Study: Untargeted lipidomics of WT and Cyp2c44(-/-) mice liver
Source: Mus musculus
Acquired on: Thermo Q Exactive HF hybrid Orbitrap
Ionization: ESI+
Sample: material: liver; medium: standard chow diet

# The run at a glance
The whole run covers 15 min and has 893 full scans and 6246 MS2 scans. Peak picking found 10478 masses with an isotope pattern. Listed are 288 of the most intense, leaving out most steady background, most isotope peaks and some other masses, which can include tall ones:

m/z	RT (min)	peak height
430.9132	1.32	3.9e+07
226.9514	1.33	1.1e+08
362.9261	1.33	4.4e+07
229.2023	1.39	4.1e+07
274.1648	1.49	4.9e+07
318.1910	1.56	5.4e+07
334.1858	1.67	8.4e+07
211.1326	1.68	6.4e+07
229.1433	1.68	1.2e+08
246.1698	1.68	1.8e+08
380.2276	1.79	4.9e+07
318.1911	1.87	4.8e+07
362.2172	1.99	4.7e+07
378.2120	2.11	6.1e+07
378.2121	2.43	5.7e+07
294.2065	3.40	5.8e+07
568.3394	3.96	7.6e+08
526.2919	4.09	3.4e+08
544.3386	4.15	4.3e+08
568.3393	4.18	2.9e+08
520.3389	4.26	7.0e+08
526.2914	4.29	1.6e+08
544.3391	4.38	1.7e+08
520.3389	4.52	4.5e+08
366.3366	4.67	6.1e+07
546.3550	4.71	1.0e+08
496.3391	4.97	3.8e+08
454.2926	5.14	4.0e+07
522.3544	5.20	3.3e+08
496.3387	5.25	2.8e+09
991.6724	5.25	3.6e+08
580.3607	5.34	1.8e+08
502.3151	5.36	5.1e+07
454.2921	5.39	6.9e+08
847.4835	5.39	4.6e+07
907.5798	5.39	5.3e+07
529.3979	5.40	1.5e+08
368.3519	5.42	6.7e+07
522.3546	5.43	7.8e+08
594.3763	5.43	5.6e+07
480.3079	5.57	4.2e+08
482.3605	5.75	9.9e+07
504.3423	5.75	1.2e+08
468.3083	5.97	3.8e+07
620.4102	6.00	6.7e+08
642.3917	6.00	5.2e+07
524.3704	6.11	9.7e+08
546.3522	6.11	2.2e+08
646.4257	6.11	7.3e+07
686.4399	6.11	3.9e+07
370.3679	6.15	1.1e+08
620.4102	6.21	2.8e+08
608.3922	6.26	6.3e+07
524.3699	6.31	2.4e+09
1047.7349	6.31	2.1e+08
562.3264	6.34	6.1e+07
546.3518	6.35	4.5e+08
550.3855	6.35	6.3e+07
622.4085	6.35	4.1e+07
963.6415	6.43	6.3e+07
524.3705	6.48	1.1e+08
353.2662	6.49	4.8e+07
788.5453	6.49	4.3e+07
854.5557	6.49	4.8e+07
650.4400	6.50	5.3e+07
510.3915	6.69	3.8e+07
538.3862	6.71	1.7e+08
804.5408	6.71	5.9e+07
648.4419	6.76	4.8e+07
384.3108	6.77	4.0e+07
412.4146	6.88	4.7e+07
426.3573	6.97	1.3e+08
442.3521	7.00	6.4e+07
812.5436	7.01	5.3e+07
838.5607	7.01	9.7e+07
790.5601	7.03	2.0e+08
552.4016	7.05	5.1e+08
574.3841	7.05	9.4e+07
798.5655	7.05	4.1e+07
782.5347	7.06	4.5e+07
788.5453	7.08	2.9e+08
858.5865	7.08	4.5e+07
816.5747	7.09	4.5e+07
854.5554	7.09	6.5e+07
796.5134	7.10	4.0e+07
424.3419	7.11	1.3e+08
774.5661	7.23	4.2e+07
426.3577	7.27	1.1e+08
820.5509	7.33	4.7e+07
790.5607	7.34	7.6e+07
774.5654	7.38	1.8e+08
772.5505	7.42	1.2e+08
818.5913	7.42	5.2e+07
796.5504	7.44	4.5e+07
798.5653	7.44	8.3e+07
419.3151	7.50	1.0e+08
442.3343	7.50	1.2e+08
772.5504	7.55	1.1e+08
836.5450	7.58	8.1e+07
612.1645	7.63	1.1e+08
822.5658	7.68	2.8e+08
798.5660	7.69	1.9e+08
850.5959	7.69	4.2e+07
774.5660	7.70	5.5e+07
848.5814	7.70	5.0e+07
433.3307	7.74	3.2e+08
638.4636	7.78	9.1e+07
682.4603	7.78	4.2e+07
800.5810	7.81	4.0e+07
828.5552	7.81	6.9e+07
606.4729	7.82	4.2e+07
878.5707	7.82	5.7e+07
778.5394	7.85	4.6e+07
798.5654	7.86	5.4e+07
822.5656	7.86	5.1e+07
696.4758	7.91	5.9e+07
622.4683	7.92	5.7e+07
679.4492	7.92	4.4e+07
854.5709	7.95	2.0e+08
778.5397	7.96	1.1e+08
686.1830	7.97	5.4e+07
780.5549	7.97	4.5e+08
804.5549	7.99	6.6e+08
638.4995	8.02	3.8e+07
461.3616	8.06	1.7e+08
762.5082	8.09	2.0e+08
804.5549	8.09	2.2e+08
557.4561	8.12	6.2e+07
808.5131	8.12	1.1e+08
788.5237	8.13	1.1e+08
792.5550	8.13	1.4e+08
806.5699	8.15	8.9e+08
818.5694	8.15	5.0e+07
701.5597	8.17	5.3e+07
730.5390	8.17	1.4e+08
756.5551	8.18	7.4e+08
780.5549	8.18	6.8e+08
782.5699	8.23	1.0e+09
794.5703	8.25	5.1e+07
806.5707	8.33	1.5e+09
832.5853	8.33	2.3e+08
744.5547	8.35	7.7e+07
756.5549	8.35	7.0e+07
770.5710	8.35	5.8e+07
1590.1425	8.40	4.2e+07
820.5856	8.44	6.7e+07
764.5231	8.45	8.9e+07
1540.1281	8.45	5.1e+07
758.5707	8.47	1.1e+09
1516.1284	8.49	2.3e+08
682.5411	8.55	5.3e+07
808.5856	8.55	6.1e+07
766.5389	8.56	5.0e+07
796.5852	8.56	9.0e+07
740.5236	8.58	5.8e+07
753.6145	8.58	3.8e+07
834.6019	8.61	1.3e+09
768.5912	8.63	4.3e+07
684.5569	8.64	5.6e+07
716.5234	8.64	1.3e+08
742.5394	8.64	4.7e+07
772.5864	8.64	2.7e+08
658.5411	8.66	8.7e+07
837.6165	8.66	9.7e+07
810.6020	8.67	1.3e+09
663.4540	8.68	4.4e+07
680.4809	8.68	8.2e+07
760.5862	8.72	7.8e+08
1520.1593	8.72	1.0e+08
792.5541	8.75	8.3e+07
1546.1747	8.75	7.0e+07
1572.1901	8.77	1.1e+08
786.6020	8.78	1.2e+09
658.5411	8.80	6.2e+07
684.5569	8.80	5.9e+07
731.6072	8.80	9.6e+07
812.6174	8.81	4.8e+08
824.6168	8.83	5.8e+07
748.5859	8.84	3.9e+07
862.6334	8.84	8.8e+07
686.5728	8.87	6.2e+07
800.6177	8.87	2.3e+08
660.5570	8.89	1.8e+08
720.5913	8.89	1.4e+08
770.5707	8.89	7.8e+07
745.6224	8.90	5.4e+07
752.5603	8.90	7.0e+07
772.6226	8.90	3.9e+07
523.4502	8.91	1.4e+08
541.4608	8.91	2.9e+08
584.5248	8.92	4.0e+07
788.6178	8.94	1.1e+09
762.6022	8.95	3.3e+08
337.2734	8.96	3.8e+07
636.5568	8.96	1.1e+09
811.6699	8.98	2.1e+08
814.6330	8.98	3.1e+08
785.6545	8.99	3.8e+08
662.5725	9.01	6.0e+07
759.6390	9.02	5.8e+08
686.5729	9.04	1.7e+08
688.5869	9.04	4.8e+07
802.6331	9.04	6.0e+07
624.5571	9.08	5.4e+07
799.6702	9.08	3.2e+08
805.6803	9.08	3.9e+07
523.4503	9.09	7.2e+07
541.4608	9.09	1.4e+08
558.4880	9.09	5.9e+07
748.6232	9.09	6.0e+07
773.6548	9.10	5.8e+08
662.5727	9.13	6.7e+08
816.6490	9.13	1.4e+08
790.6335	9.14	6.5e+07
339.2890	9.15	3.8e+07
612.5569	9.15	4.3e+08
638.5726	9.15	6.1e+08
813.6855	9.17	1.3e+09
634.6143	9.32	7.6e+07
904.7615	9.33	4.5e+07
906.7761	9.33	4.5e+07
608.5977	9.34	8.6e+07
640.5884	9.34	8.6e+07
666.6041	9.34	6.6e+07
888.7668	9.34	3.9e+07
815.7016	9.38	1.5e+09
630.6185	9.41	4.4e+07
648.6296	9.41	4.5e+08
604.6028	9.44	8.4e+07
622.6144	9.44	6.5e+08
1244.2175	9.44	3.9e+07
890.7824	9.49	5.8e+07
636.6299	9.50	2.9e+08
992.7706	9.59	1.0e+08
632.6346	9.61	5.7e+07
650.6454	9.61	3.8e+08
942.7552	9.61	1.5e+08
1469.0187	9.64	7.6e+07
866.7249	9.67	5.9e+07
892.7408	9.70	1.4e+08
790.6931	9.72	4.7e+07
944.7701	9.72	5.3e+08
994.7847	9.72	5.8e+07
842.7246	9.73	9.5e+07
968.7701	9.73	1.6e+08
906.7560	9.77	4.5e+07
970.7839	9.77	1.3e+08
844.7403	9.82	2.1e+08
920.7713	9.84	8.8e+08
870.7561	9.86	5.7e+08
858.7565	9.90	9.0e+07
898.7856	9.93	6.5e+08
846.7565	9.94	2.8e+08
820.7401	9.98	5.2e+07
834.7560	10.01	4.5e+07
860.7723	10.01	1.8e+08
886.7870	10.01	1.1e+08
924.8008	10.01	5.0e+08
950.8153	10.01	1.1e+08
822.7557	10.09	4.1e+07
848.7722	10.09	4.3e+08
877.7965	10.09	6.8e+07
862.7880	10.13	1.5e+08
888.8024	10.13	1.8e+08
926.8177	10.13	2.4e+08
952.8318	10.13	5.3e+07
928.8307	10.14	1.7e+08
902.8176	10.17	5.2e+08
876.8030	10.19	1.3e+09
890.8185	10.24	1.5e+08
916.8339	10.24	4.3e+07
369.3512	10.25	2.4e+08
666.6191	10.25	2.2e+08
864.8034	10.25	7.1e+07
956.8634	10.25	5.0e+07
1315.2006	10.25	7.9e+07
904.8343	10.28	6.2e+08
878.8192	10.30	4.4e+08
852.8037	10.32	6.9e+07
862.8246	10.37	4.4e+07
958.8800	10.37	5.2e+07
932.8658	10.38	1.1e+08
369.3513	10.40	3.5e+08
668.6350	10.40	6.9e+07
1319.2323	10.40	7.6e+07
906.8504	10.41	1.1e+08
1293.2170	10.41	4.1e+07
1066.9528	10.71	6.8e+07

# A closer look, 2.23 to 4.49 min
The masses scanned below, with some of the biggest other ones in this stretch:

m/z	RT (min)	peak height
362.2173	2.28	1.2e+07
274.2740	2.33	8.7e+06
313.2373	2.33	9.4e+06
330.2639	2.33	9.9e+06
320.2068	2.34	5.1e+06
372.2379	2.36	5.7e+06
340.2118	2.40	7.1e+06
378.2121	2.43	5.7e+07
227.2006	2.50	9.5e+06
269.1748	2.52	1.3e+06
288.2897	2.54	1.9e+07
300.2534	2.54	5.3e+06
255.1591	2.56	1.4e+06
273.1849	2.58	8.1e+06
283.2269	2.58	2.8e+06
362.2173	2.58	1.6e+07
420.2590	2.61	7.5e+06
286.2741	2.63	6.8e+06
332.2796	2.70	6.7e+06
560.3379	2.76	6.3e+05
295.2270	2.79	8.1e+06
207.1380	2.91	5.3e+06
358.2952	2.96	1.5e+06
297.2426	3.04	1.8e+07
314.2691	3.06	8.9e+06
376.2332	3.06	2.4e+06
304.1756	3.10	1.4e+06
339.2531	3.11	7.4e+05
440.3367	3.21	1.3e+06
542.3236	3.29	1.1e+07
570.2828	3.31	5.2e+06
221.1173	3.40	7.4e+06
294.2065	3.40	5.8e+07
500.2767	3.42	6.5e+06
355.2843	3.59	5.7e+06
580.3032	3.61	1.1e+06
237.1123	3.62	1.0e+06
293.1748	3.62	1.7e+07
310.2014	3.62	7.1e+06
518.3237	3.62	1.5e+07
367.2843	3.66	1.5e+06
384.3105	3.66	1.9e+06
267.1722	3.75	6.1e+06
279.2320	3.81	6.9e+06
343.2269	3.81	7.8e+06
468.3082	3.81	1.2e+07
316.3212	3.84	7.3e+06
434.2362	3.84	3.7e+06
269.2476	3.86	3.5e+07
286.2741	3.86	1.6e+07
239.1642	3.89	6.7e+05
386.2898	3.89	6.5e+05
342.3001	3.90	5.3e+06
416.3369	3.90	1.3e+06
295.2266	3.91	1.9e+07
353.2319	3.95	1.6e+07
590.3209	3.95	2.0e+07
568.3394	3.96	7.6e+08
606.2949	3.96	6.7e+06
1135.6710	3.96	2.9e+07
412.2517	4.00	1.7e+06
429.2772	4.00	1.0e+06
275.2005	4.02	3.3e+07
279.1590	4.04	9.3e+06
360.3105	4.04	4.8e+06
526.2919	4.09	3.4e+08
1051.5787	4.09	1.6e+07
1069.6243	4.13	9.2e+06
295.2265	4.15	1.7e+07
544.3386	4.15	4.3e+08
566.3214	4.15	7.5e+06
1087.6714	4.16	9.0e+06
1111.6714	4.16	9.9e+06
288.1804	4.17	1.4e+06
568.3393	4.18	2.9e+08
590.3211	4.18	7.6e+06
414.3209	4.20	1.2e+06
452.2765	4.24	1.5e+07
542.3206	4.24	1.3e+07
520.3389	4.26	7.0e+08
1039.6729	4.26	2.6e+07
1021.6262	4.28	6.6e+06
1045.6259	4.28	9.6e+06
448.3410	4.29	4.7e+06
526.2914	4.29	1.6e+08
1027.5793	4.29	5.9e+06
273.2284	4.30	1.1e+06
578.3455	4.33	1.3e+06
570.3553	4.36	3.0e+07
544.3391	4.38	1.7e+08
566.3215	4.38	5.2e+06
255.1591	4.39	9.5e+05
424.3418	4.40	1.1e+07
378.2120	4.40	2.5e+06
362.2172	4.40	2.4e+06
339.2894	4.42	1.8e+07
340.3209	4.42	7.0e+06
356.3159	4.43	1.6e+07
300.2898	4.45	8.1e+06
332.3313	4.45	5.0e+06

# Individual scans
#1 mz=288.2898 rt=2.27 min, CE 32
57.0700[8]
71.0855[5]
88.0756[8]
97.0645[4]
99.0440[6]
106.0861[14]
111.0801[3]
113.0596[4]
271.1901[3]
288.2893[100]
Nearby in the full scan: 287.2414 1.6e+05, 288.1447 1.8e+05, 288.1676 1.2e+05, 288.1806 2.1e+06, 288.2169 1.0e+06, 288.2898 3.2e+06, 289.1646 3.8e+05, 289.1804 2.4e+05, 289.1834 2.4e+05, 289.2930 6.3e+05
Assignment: Ion formula probably C17H38NO2+. The spectrum may be mixed.
Peak assignments: m/z 288.2893 C17H38NO2+ (precursor) | m/z 111.0801 C7H11O+ | m/z 106.0861 C4H12NO2+ | m/z 97.0645 C6H9O+ | m/z 88.0756 C4H10NO+ | m/z 71.0855 C5H11+ | m/z 57.0700 C4H9+

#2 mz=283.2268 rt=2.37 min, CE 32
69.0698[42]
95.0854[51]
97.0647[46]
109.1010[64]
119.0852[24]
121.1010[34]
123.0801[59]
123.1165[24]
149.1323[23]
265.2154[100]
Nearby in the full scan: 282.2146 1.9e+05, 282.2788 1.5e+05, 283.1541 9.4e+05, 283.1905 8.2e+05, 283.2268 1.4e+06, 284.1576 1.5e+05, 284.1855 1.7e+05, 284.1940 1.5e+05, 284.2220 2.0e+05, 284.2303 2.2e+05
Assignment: Likely formula C17H30O3 ([M+H]+, ion C17H31O3+). The spectrum may be mixed.
Peak assignments: m/z 265.2154 C17H29O2+ (loss of H2O) | m/z 149.1323 C11H17+ | m/z 119.0852 C9H11+ | m/z 109.1010 C8H13+ | m/z 97.0647 C6H9O+ | m/z 95.0854 C7H11+ | m/z 69.0698 C5H9+

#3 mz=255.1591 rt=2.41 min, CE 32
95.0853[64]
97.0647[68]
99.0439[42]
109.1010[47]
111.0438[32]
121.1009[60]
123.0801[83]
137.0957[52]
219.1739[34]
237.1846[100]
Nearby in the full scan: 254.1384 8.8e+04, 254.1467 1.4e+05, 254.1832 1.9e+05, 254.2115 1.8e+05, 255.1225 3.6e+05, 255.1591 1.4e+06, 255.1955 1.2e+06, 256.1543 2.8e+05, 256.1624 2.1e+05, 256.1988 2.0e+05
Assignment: Ion formula C14H23O4+; adduct and structure open. The spectrum may be mixed.
Peak assignments: m/z 137.0957 C9H13O+ | m/z 111.0438 C6H7O2+ | m/z 109.1010 C8H13+ | m/z 99.0439 C5H7O2+ | m/z 97.0647 C6H9O+ | m/z 95.0853 C7H11+

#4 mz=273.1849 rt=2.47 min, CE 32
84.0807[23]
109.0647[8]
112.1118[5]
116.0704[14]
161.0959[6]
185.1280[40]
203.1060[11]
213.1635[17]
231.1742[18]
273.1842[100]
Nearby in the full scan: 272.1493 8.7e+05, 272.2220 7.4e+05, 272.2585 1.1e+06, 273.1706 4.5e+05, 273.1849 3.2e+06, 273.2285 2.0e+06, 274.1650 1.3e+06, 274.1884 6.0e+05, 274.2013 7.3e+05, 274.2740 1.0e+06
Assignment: Precursor loses C2H2O to 231.1742, C2H4O2 to 213.1635. Small ions: 112.1118 C7H14N+, 84.0807 C5H10N+. Often a marker: 84.0807 (lysine or pipecolate immonium); isomers are possible. No formula scored well. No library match.

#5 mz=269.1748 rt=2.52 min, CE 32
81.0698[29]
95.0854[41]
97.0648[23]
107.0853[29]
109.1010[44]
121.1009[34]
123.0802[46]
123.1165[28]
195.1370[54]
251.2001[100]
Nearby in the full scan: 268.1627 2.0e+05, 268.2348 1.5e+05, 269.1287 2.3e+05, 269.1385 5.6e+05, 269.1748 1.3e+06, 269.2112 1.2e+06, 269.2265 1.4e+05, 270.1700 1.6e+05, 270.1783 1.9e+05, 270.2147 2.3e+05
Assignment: Ion formula C15H25O4+; adduct and structure open. The spectrum may be mixed.
Peak assignments: m/z 195.1370 C12H19O2+ (loss of C3H6O2) | m/z 109.1010 C8H13+ | m/z 107.0853 C8H11+ | m/z 97.0648 C6H9O+ | m/z 95.0854 C7H11+ | m/z 81.0698 C6H9+

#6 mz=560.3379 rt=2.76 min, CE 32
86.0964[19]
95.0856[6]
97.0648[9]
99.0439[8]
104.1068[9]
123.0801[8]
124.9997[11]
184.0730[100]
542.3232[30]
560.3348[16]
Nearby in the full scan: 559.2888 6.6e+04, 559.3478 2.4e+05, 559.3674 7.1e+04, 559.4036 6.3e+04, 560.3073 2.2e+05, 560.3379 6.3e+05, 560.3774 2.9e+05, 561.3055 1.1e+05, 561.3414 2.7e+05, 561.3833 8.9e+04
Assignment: Likely formula C28H50NO8P ([M+H]+, ion C28H51NO8P+). Class: Glycerophospholipids.
Peak assignments: m/z 560.3348 C28H51NO8P+ (precursor) | m/z 542.3232 C28H49NO7P+ (loss of H2O) | m/z 184.0730 C5H15NO4P+ | m/z 124.9997 C2H6O4P+ | m/z 104.1068 C5H14NO+ | m/z 99.0439 C5H7O2+ | m/z 97.0648 C6H9O+ | m/z 95.0856 C7H11+ | m/z 86.0964 C5H12N+

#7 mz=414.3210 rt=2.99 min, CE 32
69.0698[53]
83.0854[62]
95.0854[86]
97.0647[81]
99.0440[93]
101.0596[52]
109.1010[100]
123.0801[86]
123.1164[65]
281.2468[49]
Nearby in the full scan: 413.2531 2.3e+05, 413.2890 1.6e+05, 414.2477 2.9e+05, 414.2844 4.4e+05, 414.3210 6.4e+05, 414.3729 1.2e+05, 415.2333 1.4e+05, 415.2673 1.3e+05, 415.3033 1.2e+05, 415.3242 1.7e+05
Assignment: Likely formula C23H40O5 ([M+NH4]+, ion C23H44NO5+). The spectrum may be mixed.
Peak assignments: m/z 281.2468 C18H33O2+ | m/z 109.1010 C8H13+ | m/z 101.0596 C5H9O2+ | m/z 99.0440 C5H7O2+ | m/z 97.0647 C6H9O+ | m/z 95.0854 C7H11+ | m/z 83.0854 C6H11+ | m/z 69.0698 C5H9+

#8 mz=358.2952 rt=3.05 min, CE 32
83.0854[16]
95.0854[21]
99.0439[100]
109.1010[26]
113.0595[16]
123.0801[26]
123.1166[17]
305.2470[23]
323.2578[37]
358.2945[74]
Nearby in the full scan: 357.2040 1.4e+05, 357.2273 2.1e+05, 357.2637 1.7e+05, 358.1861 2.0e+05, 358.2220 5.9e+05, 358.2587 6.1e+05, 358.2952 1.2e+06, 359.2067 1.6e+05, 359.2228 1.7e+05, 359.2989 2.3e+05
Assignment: Likely formula C20H36O4 ([M+NH4]+, ion C20H40NO4+). The spectrum may be mixed.
Peak assignments: m/z 358.2945 C20H40NO4+ (precursor) | m/z 323.2578 C20H35O3+ (loss of H2O + NH3) | m/z 305.2470 C20H33O2+ (loss of 2 H2O + NH3) | m/z 113.0595 C6H9O2+ | m/z 109.1010 C8H13+ | m/z 99.0439 C5H7O2+ | m/z 95.0854 C7H11+ | m/z 83.0854 C6H11+

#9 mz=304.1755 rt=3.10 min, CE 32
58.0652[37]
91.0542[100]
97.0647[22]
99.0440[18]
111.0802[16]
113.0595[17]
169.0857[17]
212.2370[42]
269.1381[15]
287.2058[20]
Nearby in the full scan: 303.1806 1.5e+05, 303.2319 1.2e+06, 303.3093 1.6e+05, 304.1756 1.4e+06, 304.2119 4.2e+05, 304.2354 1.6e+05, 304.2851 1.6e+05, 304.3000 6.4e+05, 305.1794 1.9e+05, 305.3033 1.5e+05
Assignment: Ion formula probably C14H26NO6+. The spectrum may be mixed.
Peak assignments: m/z 269.1381 C14H21O5+ (loss of H2O + NH3) | m/z 169.0857 C9H13O3+ | m/z 113.0595 C6H9O2+ | m/z 111.0802 C7H11O+ | m/z 99.0440 C5H7O2+ | m/z 97.0647 C6H9O+ | m/z 91.0542 C7H7+

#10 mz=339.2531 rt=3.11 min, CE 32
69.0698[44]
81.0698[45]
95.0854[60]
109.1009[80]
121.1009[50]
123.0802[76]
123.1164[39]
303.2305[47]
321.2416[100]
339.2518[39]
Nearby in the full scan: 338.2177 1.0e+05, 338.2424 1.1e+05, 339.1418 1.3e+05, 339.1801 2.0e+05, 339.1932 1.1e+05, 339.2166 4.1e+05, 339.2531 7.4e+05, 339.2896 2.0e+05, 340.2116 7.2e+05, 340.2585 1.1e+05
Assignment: Likely formula C20H34O4 ([M+H]+, ion C20H35O4+). The spectrum may be mixed.
Peak assignments: m/z 339.2518 C20H35O4+ (precursor) | m/z 321.2416 C20H33O3+ (loss of H2O) | m/z 303.2305 C20H31O2+ (loss of 2 H2O) | m/z 109.1009 C8H13+ | m/z 95.0854 C7H11+ | m/z 81.0698 C6H9+ | m/z 69.0698 C5H9+

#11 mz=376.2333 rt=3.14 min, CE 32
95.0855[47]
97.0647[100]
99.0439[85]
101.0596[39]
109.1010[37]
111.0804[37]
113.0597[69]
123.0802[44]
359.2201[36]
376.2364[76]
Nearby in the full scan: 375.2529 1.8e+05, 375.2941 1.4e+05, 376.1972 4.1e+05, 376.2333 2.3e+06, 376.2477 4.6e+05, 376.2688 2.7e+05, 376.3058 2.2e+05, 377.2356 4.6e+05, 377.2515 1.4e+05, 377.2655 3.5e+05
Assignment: Candidate ion formulas, none certain: C18H34NO7+, score 0.54. If C18H34NO7+: fragment formulas: 113.0597 C6H9O2+, 111.0804 C7H11O+, 109.1010 C8H13+, 101.0596 C5H9O2+, 99.0439 C5H7O2+, 97.0647 C6H9O+, 95.0855 C7H11+. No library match.

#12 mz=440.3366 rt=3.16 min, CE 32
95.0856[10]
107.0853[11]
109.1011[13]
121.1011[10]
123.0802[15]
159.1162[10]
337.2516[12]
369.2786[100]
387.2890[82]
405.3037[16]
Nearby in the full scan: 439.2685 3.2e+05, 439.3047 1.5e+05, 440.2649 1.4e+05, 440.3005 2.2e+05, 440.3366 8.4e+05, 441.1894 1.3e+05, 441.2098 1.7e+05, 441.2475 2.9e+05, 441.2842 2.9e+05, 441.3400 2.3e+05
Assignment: [M+NH4]+ of C25H42O5; probably Cholic Acid, Methyl Ester, COC(=O)CCC(C)C1CCC2C3C(O)CC4CC(O)CCC4(C)C3CC(O)C12C or a near isomer. Class: Steroids and steroid derivatives.
Peak assignments: m/z 387.2890 C25H39O3+ (loss of 2 H2O + NH3) | m/z 369.2786 C25H37O2+ | m/z 337.2516 C24H33O+ | m/z 159.1162 C12H15+ | m/z 109.1011 C8H13+ | m/z 107.0853 C8H11+ | m/z 95.0856 C7H11+
Ranked candidates for C25H42O5 [M+NH4]+: 27% Cholic Acid, Methyl Ester, COC(=O)CCC(C)C1CCC2C3C(O)CC4CC(O)CCC4(C)C3CC(O)C12C | 6% CC(CC(C)C1CCC2C3C(O)CC4CC(O)CCC4(C)C3CC(O)C12C)C(=O)O | 3% COC(=O)CCC(C)C1CC(O)C2C3C(O)CC4CC(O)CCC4(C)C3CCC12C | 64% none of these

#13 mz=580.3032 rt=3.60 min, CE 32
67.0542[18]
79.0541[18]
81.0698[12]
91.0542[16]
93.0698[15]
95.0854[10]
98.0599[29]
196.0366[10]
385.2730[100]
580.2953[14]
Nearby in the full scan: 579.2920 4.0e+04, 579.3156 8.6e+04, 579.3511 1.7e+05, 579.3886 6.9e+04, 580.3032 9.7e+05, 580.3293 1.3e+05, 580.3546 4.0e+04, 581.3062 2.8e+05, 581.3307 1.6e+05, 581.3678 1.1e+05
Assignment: Candidate ion formulas, none certain: C30H47NO8P+, score 0.78; C37H42NO5+, score 0.12. If right, neutral C30H46NO8P, [M+H]+. If C30H47NO8P+: assigned ions: 196.0366 C5H11NO5P+, 98.0599 C5H8NO+, 95.0854 C7H11+, 93.0698 C7H9+, 91.0542 C7H7+, 81.0698 C6H9+, 79.0541 C6H7+, 67.0542 C5H7+. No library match.

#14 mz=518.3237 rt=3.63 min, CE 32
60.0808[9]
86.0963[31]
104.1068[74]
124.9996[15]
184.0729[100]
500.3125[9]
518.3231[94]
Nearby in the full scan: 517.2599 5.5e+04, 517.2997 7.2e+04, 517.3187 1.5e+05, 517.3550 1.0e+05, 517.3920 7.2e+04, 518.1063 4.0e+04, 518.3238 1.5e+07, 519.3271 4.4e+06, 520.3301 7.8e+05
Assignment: lysophosphatidylcholine; LPC 18:3; C26H48NO7P; [M+H]+.
Peak assignments: m/z 518.3231 C26H49NO7P+ (precursor) | m/z 500.3125 C26H47NO6P+ (loss of H2O) | m/z 184.0729 C5H15NO4P+ | m/z 124.9996 C2H6O4P+ | m/z 104.1068 C5H14NO+ | m/z 86.0963 C5H12N+ | m/z 60.0808 C3H10N+

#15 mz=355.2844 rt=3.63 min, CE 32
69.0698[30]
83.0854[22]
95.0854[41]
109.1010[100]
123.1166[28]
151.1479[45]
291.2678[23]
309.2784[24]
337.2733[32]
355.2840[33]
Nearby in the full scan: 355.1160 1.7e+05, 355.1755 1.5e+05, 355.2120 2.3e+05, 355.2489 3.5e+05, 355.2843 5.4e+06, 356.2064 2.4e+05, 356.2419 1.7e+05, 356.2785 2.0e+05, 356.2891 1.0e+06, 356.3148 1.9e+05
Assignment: Ion formula C21H39O4+; adduct and structure open.
Peak assignments: m/z 355.2840 C21H39O4+ (precursor) | m/z 337.2733 C21H37O3+ (loss of H2O) | m/z 309.2784 C20H37O2+ (loss of CH2O2) | m/z 291.2678 C20H35O+ (loss of CH2O2 + H2O) | m/z 151.1479 C11H19+ | m/z 109.1010 C8H13+ | m/z 95.0854 C7H11+ | m/z 83.0854 C6H11+ | m/z 69.0698 C5H9+

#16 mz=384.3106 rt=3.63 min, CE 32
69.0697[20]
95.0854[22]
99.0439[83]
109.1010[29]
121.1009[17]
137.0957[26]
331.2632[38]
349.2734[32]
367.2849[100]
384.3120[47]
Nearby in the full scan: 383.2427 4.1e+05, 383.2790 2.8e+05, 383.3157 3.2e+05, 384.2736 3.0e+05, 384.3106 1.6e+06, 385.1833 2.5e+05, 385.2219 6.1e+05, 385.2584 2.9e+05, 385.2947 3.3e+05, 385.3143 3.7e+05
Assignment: Ion formula C22H42NO4+; adduct and structure open.
Peak assignments: m/z 384.3120 C22H42NO4+ (precursor) | m/z 367.2849 C22H39O4+ (loss of NH3) | m/z 349.2734 C22H37O3+ (loss of H2O + NH3) | m/z 331.2632 C22H35O2+ (loss of 2 H2O + NH3) | m/z 137.0957 C9H13O+ | m/z 109.1010 C8H13+ | m/z 99.0439 C5H7O2+ | m/z 95.0854 C7H11+ | m/z 69.0697 C5H9+

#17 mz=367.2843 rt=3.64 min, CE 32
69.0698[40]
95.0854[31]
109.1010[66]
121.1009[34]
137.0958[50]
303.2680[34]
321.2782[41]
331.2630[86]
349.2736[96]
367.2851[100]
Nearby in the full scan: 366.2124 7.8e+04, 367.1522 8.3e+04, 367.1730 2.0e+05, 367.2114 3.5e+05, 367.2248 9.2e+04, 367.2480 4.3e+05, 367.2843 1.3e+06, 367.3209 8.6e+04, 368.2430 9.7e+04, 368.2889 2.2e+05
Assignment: Ion formula C22H39O4+; adduct and structure open.
Peak assignments: m/z 367.2851 C22H39O4+ (precursor) | m/z 349.2736 C22H37O3+ (loss of H2O) | m/z 331.2630 C22H35O2+ (loss of 2 H2O) | m/z 321.2782 C21H37O2+ (loss of CH2O2) | m/z 303.2680 C21H35O+ (loss of CH2O2 + H2O) | m/z 137.0958 C9H13O+ | m/z 109.1010 C8H13+ | m/z 95.0854 C7H11+ | m/z 69.0698 C5H9+

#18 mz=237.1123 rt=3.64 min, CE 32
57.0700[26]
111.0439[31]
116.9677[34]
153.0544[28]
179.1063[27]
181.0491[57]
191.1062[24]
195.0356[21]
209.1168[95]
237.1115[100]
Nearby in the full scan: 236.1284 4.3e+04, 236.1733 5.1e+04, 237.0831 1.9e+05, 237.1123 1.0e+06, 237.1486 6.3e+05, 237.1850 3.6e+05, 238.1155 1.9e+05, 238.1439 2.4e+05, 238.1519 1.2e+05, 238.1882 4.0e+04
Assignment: Ion formula C13H17O4+; adduct and structure open.
Peak assignments: m/z 237.1115 C13H17O4+ (precursor) | m/z 209.1168 C12H17O3+ (loss of CO) | m/z 191.1062 C12H15O2+ (loss of CH2O2) | m/z 181.0491 C9H9O4+ (loss of C4H8) | m/z 179.1063 C11H15O2+ (loss of C2H2O2) | m/z 153.0544 C8H9O3+ (loss of C5H8O) | m/z 111.0439 C6H7O2+ | m/z 57.0700 C4H9+

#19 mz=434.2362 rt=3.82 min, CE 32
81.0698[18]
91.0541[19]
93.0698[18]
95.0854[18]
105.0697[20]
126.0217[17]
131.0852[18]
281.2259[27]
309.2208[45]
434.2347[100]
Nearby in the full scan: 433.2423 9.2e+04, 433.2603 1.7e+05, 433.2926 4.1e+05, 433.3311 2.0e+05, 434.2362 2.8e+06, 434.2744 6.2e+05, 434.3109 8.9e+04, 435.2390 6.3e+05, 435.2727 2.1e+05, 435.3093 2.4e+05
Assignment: Tentatively the lipid FA 20:4 amide of taurine (C22H37NO4S, [M+Na]+). This ion alone may not settle the call.
Peak assignments: m/z 434.2347 C22H37NNaO4S+ (precursor) | m/z 309.2208 C17H34NaOS+ | m/z 131.0852 C10H11+ | m/z 126.0217 C2H8NO3S+ | m/z 105.0697 C8H9+ | m/z 95.0854 C7H11+ | m/z 93.0698 C7H9+ | m/z 91.0541 C7H7+ | m/z 81.0698 C6H9+

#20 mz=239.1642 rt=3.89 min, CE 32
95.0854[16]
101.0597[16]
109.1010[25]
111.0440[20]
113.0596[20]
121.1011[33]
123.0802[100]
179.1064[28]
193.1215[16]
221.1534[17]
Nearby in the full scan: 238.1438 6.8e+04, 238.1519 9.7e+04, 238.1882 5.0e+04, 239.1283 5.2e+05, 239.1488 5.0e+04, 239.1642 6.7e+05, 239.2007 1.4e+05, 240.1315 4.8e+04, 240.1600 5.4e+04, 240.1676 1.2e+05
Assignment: Candidate ion formulas, none certain: C14H23O3+, score 0.91. If C14H23O3+: assigned ions: 221.1534 C14H21O2+, 193.1215 C12H17O2+, 179.1064 C11H15O2+, 113.0596 C6H9O2+, 111.0440 C6H7O2+, 109.1010 C8H13+, 101.0597 C5H9O2+, 95.0854 C7H11+. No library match. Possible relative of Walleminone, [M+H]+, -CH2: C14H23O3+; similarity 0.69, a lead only. The spectrum may be mixed.

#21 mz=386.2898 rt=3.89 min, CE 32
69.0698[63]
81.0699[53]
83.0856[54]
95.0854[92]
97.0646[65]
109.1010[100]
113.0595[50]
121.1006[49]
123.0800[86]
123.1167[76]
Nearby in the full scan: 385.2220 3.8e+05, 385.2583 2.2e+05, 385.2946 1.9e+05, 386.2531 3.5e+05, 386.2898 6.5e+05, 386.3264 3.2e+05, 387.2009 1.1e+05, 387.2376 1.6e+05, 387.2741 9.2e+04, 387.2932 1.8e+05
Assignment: Likely formula C21H36O5 ([M+NH4]+, ion C21H40NO5+). The spectrum may be mixed.
Peak assignments: m/z 113.0595 C6H9O2+ | m/z 109.1010 C8H13+ | m/z 97.0646 C6H9O+ | m/z 95.0854 C7H11+ | m/z 83.0856 C6H11+ | m/z 81.0699 C6H9+ | m/z 69.0698 C5H9+

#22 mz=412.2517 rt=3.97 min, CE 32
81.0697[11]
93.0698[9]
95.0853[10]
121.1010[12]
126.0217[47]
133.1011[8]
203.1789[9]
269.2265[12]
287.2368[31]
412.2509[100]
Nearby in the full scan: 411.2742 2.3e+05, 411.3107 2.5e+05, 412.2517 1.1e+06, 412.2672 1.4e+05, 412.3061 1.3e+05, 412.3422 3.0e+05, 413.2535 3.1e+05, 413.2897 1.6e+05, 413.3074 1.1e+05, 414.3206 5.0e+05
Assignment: Lipid FA 20:4 amide of taurine (C22H37NO4S, [M+H]+), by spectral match. (N-acyl amide).
Peak assignments: m/z 412.2509 C22H38NO4S+ (precursor) | m/z 287.2368 C20H31O+ | m/z 269.2265 C20H29+ | m/z 203.1789 C15H23+ | m/z 133.1011 C10H13+ | m/z 126.0217 C2H8NO3S+ | m/z 95.0853 C7H11+ | m/z 93.0698 C7H9+ | m/z 81.0697 C6H9+

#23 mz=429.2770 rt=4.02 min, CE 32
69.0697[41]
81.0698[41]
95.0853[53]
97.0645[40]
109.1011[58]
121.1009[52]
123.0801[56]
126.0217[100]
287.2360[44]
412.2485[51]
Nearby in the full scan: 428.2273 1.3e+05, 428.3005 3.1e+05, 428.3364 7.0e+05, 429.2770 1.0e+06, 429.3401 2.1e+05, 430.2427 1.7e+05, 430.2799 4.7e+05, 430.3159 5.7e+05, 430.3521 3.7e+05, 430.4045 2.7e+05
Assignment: Appears at about the same time as scan 22, and together they fit one molecule, C22H37NO4S, as [M+H]+ there and [M+NH4]+ here. So this ion is probably C22H41N2O4S+.
Peak assignments: m/z 412.2485 C22H38NO4S+ (loss of NH3) | m/z 287.2360 C20H31O+ | m/z 126.0217 C2H8NO3S+ | m/z 109.1011 C8H13+ | m/z 97.0645 C6H9O+ | m/z 95.0853 C7H11+ | m/z 81.0698 C6H9+ | m/z 69.0697 C5H9+

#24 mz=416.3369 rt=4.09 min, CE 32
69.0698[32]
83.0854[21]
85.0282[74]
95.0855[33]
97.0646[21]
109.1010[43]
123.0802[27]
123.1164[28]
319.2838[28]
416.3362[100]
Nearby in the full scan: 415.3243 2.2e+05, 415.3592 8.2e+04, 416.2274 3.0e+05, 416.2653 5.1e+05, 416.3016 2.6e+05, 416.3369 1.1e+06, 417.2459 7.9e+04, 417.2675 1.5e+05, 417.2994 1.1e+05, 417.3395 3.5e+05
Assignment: Tentatively the lipid CAR 16:0;O (C23H45NO5, [M+H]+). A better scan would help confirm this. The spectrum may be mixed.
Peak assignments: m/z 416.3362 C23H46NO5+ (precursor) | m/z 319.2838 C18H39O4+ (loss of C5H7NO) | m/z 109.1010 C8H13+ | m/z 97.0646 C6H9O+ | m/z 95.0855 C7H11+ | m/z 85.0282 C4H5O2+ | m/z 83.0854 C6H11+ | m/z 69.0698 C5H9+

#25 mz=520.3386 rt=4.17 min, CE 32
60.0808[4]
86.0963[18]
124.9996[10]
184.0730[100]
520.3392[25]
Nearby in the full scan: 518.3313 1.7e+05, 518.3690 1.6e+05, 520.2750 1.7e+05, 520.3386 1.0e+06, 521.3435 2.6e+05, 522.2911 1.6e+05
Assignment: [M+H]+ of LPC 18:2, C26H50NO7P; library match, given at the level the spectrum supports.
Peak assignments: m/z 520.3392 C26H51NO7P+ (precursor) | m/z 184.0730 C5H15NO4P+ | m/z 124.9996 C2H6O4P+ | m/z 86.0963 C5H12N+

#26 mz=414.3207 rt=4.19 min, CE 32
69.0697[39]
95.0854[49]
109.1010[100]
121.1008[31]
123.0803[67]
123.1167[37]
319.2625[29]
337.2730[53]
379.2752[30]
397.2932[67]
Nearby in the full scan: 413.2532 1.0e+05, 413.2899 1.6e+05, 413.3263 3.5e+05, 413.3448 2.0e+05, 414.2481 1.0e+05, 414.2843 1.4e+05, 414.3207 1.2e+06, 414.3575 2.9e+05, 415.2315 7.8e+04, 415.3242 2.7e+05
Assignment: Ion formula probably C23H44NO5+.
Peak assignments: m/z 397.2932 C23H41O5+ (loss of NH3) | m/z 337.2730 C21H37O3+ (loss of C2H7NO2) | m/z 319.2625 C21H35O2+ | m/z 109.1010 C8H13+ | m/z 95.0854 C7H11+ | m/z 69.0697 C5H9+

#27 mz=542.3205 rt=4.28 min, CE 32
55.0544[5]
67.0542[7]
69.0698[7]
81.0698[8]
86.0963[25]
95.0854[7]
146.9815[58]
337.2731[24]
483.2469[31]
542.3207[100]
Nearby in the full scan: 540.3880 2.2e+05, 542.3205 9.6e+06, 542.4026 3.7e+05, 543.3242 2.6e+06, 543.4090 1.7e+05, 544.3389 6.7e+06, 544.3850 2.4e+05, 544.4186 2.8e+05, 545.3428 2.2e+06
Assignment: Elutes with scan 25, and the two masses fit one molecule, C26H50NO7P, as [M+H]+ there and [M+Na]+ here. Probably LPC 18:2, C26H50NO7P, as [M+Na]+.
Peak assignments: m/z 542.3207 C26H50NNaO7P+ (precursor) | m/z 483.2469 C23H41NaO7P+ (loss of C3H9N) | m/z 146.9815 C2H5NaO4P+ | m/z 95.0854 C7H11+ | m/z 86.0963 C5H12N+ | m/z 81.0698 C6H9+ | m/z 69.0698 C5H9+ | m/z 67.0542 C5H7+ | m/z 55.0544 C4H7+

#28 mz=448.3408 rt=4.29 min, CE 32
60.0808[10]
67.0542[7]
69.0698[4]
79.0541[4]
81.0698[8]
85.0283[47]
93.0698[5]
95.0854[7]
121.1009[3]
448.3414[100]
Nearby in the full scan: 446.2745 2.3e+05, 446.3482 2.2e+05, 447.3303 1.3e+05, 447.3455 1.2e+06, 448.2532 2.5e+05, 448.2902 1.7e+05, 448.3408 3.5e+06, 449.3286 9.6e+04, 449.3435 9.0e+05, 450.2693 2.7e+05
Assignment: [M+H]+ of CAR 20:4, C27H45NO4; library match, given at the level the spectrum supports. Compound class: acylcarnitine.
Peak assignments: m/z 448.3414 C27H46NO4+ (precursor) | m/z 95.0854 C7H11+ | m/z 93.0698 C7H9+ | m/z 85.0283 C4H5O2+ | m/z 81.0698 C6H9+ | m/z 79.0541 C6H7+ | m/z 69.0698 C5H9+ | m/z 67.0542 C5H7+ | m/z 60.0808 C3H10N+

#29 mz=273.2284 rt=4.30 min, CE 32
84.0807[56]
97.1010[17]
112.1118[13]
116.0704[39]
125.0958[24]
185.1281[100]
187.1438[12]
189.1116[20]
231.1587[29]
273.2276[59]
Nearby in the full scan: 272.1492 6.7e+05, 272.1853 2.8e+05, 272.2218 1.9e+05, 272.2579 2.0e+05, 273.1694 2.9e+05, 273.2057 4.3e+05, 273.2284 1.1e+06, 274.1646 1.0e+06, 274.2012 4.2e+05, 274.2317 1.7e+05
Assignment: Likely formula C13H28N4O2 ([M+H]+, ion C13H29N4O2+).
Peak assignments: m/z 273.2276 C13H29N4O2+ (precursor) | m/z 187.1438 C9H19N2O2+ (loss of C4H10N2) | m/z 185.1281 C9H17N2O2+ (loss of C4H12N2) | m/z 125.0958 C8H13O+ | m/z 116.0704 C5H10NO2+ | m/z 112.1118 C7H14N+ | m/z 97.1010 C7H13+ | m/z 84.0807 C5H10N+

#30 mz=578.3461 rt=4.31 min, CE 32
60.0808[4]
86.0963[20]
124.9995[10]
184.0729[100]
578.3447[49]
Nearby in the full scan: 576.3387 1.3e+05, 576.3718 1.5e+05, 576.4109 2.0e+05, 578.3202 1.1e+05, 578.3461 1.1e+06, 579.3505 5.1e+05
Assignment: Probably PC 20:2;O, C28H52NO9P, as [M+H]+.
Peak assignments: m/z 578.3447 C28H53NO9P+ (precursor) | m/z 184.0729 C5H15NO4P+ | m/z 124.9995 C2H6O4P+ | m/z 86.0963 C5H12N+

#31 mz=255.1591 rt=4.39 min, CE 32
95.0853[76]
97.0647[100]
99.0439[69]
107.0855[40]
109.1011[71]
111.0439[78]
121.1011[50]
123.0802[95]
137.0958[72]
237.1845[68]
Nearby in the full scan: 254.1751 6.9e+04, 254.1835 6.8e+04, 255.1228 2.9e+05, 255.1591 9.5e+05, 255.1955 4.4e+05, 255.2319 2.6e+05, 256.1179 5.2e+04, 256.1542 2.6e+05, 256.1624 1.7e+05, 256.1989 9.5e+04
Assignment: Likely formula C14H22O4 ([M+H]+, ion C14H23O4+). The spectrum may be mixed.
Peak assignments: m/z 137.0958 C9H13O+ | m/z 111.0439 C6H7O2+ | m/z 109.1011 C8H13+ | m/z 107.0855 C8H11+ | m/z 99.0439 C5H7O2+ | m/z 97.0647 C6H9O+ | m/z 95.0853 C7H11+

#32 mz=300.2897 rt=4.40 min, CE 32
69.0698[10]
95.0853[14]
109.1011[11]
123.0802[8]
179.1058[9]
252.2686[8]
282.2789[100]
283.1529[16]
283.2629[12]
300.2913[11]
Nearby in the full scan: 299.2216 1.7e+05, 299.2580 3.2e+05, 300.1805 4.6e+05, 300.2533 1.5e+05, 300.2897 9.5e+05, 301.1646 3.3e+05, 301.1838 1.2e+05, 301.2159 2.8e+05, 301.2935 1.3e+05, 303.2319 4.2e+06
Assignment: Ion formula C18H38NO2+; adduct and structure open.
Peak assignments: m/z 300.2913 C18H38NO2+ (precursor) | m/z 283.2629 C18H35O2+ (loss of NH3) | m/z 282.2789 C18H36NO+ (loss of H2O) | m/z 252.2686 C17H34N+ (loss of CH4O2) | m/z 109.1011 C8H13+ | m/z 95.0853 C7H11+ | m/z 69.0698 C5H9+

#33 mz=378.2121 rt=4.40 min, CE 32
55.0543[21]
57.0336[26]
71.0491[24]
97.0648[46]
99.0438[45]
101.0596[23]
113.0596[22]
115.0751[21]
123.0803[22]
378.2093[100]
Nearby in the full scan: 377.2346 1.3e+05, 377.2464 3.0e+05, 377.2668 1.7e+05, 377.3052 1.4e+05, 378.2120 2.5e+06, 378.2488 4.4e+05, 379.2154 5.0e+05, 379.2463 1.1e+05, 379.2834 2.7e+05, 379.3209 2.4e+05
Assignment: Ion formula C17H32NO8+; adduct and structure open.
Peak assignments: m/z 378.2093 C17H32NO8+ (precursor) | m/z 115.0751 C6H11O2+ | m/z 113.0596 C6H9O2+ | m/z 101.0596 C5H9O2+ | m/z 99.0438 C5H7O2+ | m/z 97.0648 C6H9O+ | m/z 71.0491 C4H7O+ | m/z 57.0336 C3H5O+ | m/z 55.0543 C4H7+
Ranked candidates for C17H28O8 [M+NH4]+: 12% C(OCC(COCC1CO1)(COCC1CO1)COCC1CO1)C1CO1 | 88% none of these

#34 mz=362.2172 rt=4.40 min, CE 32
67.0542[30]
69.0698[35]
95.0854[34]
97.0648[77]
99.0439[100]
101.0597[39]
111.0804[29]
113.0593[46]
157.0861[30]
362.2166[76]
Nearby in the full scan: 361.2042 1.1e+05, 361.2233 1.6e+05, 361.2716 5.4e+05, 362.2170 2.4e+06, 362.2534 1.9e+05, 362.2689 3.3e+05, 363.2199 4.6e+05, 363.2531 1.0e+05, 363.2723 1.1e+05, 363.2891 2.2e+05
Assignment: Ion formula probably C17H32NO7+.
Peak assignments: m/z 362.2166 C17H32NO7+ (precursor) | m/z 157.0861 C8H13O3+ | m/z 113.0593 C6H9O2+ | m/z 111.0804 C7H11O+ | m/z 101.0597 C5H9O2+ | m/z 99.0439 C5H7O2+ | m/z 97.0648 C6H9O+ | m/z 95.0854 C7H11+ | m/z 69.0698 C5H9+ | m/z 67.0542 C5H7+

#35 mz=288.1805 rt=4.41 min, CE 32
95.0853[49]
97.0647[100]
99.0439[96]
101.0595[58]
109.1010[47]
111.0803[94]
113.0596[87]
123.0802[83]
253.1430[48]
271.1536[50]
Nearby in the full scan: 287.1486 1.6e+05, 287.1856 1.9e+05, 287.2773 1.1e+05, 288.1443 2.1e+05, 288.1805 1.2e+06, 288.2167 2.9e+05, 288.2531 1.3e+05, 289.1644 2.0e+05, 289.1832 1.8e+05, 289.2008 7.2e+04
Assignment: Ion formula probably C14H26NO5+.
Peak assignments: m/z 271.1536 C14H23O5+ (loss of NH3) | m/z 253.1430 C14H21O4+ (loss of H2O + NH3) | m/z 113.0596 C6H9O2+ | m/z 111.0803 C7H11O+ | m/z 109.1010 C8H13+ | m/z 101.0595 C5H9O2+ | m/z 99.0439 C5H7O2+ | m/z 97.0647 C6H9O+ | m/z 95.0853 C7H11+

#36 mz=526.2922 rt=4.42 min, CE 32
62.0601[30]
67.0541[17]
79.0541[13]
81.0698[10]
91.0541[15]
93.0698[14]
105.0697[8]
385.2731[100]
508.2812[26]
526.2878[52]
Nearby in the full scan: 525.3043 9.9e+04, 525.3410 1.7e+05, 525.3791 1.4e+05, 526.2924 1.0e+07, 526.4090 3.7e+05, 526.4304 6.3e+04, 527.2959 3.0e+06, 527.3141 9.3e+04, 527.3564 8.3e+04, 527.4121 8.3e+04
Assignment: Level 3: LPE 22:6 | C27H44NO7P | [M+H]+.
Peak assignments: m/z 526.2878 C27H45NO7P+ (precursor) | m/z 508.2812 C27H43NO6P+ (loss of H2O) | m/z 385.2731 C25H37O3+ | m/z 105.0697 C8H9+ | m/z 93.0698 C7H9+ | m/z 91.0541 C7H7+ | m/z 81.0698 C6H9+ | m/z 79.0541 C6H7+ | m/z 67.0541 C5H7+ | m/z 62.0601 C2H8NO+

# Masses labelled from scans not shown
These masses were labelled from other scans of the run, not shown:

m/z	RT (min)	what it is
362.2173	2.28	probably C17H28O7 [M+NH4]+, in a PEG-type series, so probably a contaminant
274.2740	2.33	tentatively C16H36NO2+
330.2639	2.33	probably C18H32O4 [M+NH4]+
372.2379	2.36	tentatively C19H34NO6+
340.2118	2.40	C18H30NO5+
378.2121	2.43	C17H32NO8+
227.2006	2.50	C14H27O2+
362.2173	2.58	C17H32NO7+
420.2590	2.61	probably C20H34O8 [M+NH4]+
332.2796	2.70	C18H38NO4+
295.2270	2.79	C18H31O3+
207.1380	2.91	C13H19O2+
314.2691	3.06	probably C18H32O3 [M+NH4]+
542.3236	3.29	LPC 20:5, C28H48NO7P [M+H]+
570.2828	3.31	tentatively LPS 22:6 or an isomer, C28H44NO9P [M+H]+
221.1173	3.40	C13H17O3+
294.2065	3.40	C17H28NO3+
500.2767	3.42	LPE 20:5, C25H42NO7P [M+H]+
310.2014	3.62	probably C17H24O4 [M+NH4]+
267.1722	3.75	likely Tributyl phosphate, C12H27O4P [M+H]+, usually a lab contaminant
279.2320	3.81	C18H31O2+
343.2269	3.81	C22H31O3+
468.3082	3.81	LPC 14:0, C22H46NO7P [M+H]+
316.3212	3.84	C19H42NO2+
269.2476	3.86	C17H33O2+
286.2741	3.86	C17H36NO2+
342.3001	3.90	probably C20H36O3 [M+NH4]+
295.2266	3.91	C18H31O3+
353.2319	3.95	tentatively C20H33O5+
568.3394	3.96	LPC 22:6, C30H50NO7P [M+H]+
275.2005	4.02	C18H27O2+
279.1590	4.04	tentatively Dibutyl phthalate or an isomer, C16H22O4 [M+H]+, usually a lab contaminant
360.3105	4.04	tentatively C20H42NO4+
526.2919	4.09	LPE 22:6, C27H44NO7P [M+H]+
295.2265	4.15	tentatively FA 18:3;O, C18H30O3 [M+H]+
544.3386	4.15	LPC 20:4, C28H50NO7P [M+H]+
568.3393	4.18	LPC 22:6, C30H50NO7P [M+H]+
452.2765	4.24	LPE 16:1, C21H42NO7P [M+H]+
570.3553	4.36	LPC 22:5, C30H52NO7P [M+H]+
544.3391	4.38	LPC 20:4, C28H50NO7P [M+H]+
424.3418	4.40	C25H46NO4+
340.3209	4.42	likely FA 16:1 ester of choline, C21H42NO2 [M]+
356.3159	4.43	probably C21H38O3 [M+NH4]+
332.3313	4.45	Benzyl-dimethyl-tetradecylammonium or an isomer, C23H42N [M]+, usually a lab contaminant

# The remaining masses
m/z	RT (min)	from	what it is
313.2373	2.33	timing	probably [M+H]+ of the molecule that gives 330.2639 (C18H32O4)
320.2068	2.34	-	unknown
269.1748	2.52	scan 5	C15H25O4+ (the spectrum may be mixed)
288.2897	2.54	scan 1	tentatively C17H38NO2+ (the spectrum may be mixed)
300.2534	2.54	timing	probably [M+NH4]+ of the molecule that gives 283.2269 (C17H30O3)
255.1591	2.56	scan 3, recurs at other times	C14H23O4+ (the spectrum may be mixed) (perhaps background, or a peak's tail)
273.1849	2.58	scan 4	unknown
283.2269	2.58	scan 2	probably C17H30O3 [M+H]+ (the spectrum may be mixed)
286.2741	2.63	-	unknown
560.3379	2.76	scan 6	probably C28H50NO8P [M+H]+
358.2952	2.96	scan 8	probably C20H36O4 [M+NH4]+ (the spectrum may be mixed)
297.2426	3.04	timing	probably [M+H]+ of the molecule that gives 314.2691 (C18H32O3)
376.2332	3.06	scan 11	unknown
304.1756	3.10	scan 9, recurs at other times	tentatively C14H26NO6+ (the spectrum may be mixed) (perhaps background, or a peak's tail)
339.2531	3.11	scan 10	probably C20H34O4 [M+H]+ (the spectrum may be mixed)
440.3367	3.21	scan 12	likely Cholic Acid, Methyl Ester or an isomer, C25H42O5 [M+NH4]+
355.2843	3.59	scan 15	C21H39O4+
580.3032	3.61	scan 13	unknown
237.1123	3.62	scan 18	C13H17O4+
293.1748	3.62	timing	probably [M+H]+ of the molecule that gives 310.2014 (C17H24O4)
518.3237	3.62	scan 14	LPC 18:3, C26H48NO7P [M+H]+
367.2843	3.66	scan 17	C22H39O4+
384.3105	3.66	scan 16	C22H42NO4+
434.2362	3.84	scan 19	tentatively FA 20:4 amide of taurine, C22H37NO4S [M+Na]+
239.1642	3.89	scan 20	unknown
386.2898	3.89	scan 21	probably C21H36O5 [M+NH4]+ (the spectrum may be mixed)
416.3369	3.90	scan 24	tentatively CAR 16:0;O, C23H45NO5 [M+H]+ (the spectrum may be mixed)
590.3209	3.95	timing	probably [M+Na]+ of the molecule that gives 568.3394 (LPC 22:6)
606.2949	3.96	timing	probably [M+K]+ of the molecule that gives 568.3394 (LPC 22:6)
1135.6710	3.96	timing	probably [2M+H]+ of the molecule that gives 568.3394 (LPC 22:6)
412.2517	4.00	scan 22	putatively FA 20:4 amide of taurine, C22H37NO4S [M+H]+
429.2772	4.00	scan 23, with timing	probably [M+NH4]+ of the molecule that gives 412.2517 (putatively FA 20:4 amide of taurine)
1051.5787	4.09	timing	probably [2M+H]+ of the molecule that gives 526.2919 (LPE 22:6)
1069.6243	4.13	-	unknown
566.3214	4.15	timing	probably [M+Na]+ of the molecule that gives 544.3386 (LPC 20:4)
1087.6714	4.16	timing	probably [2M+H]+ of the molecule that gives 544.3386 (LPC 20:4)
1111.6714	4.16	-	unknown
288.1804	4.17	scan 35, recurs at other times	tentatively C14H26NO5+ (perhaps background, or a peak's tail)
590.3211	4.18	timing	probably [M+Na]+ of the molecule that gives 568.3393 (LPC 22:6)
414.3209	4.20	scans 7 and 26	probably C23H40O5 [M+NH4]+ (the spectrum may be mixed)
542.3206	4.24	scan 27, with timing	probably [M+Na]+ of the molecule that gives 520.3389 (putatively LPC 18:2)
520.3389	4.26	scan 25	putatively LPC 18:2, C26H50NO7P [M+H]+
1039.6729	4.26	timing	probably [2M+H]+ of the molecule that gives 520.3389 (putatively LPC 18:2)
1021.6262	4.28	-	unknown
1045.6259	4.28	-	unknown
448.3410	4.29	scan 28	putatively CAR 20:4, C27H45NO4 [M+H]+
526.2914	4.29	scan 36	LPE 22:6, C27H44NO7P [M+H]+
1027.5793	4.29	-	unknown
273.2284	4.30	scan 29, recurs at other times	probably C13H28N4O2 [M+H]+ (perhaps background, or a peak's tail)
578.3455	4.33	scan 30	likely PC 20:2;O, C28H52NO9P [M+H]+
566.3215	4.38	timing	probably [M+Na]+ of the molecule that gives 544.3391 (LPC 20:4)
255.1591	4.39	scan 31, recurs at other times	probably C14H22O4 [M+H]+ (the spectrum may be mixed) (perhaps background, or a peak's tail)
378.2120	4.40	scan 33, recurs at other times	C17H32NO8+ (perhaps background, or a peak's tail)
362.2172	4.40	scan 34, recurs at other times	tentatively C17H32NO7+ (perhaps background, or a peak's tail)
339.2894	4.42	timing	probably [M+H]+ of the molecule that gives 356.3159 (C21H38O3)
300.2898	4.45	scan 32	C18H38NO2+

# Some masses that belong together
- At 2.33 min, 2 masses probably come from one molecule, C18H32O4: 330.2639 [M+NH4]+ and 313.2373 [M+H]+.
- At 2.58 min, 2 masses probably come from one molecule, C17H30O3: 283.2269 [M+H]+ and 300.2534 [M+NH4]+.
- At 3.06 min, 2 masses probably come from one molecule, C18H32O3: 314.2691 [M+NH4]+ and 297.2426 [M+H]+.
- At 3.62 min, 2 masses probably come from one molecule, C17H24O4: 310.2014 [M+NH4]+ and 293.1748 [M+H]+.
- At 3.96 min, 4 masses probably come from one molecule, LPC 22:6 (C30H50NO7P): 568.3394 [M+H]+, 590.3209 [M+Na]+, 606.2949 [M+K]+ and 1135.6710 [2M+H]+.
- At 4.00 min, 2 masses probably come from one molecule, putatively FA 20:4 amide of taurine (C22H37NO4S): 412.2517 [M+H]+ and 429.2772 [M+NH4]+.
- At 4.09 min, 2 masses probably come from one molecule, LPE 22:6 (C27H44NO7P): 526.2919 [M+H]+ and 1051.5787 [2M+H]+.
- At 4.15 min, 3 masses probably come from one molecule, LPC 20:4 (C28H50NO7P): 544.3386 [M+H]+, 566.3214 [M+Na]+ and 1087.6714 [2M+H]+.
- At 4.18 min, 2 masses probably come from one molecule, LPC 22:6 (C30H50NO7P): 568.3393 [M+H]+ and 590.3211 [M+Na]+.
- At 4.26 min, 3 masses probably come from one molecule, putatively LPC 18:2 (C26H50NO7P): 520.3389 [M+H]+, 542.3206 [M+Na]+ and 1039.6729 [2M+H]+.
- At 4.38 min, 2 masses probably come from one molecule, LPC 20:4 (C28H50NO7P): 544.3391 [M+H]+ and 566.3215 [M+Na]+.
- At 4.43 min, 2 masses probably come from one molecule, C21H38O3: 356.3159 [M+NH4]+ and 339.2894 [M+H]+.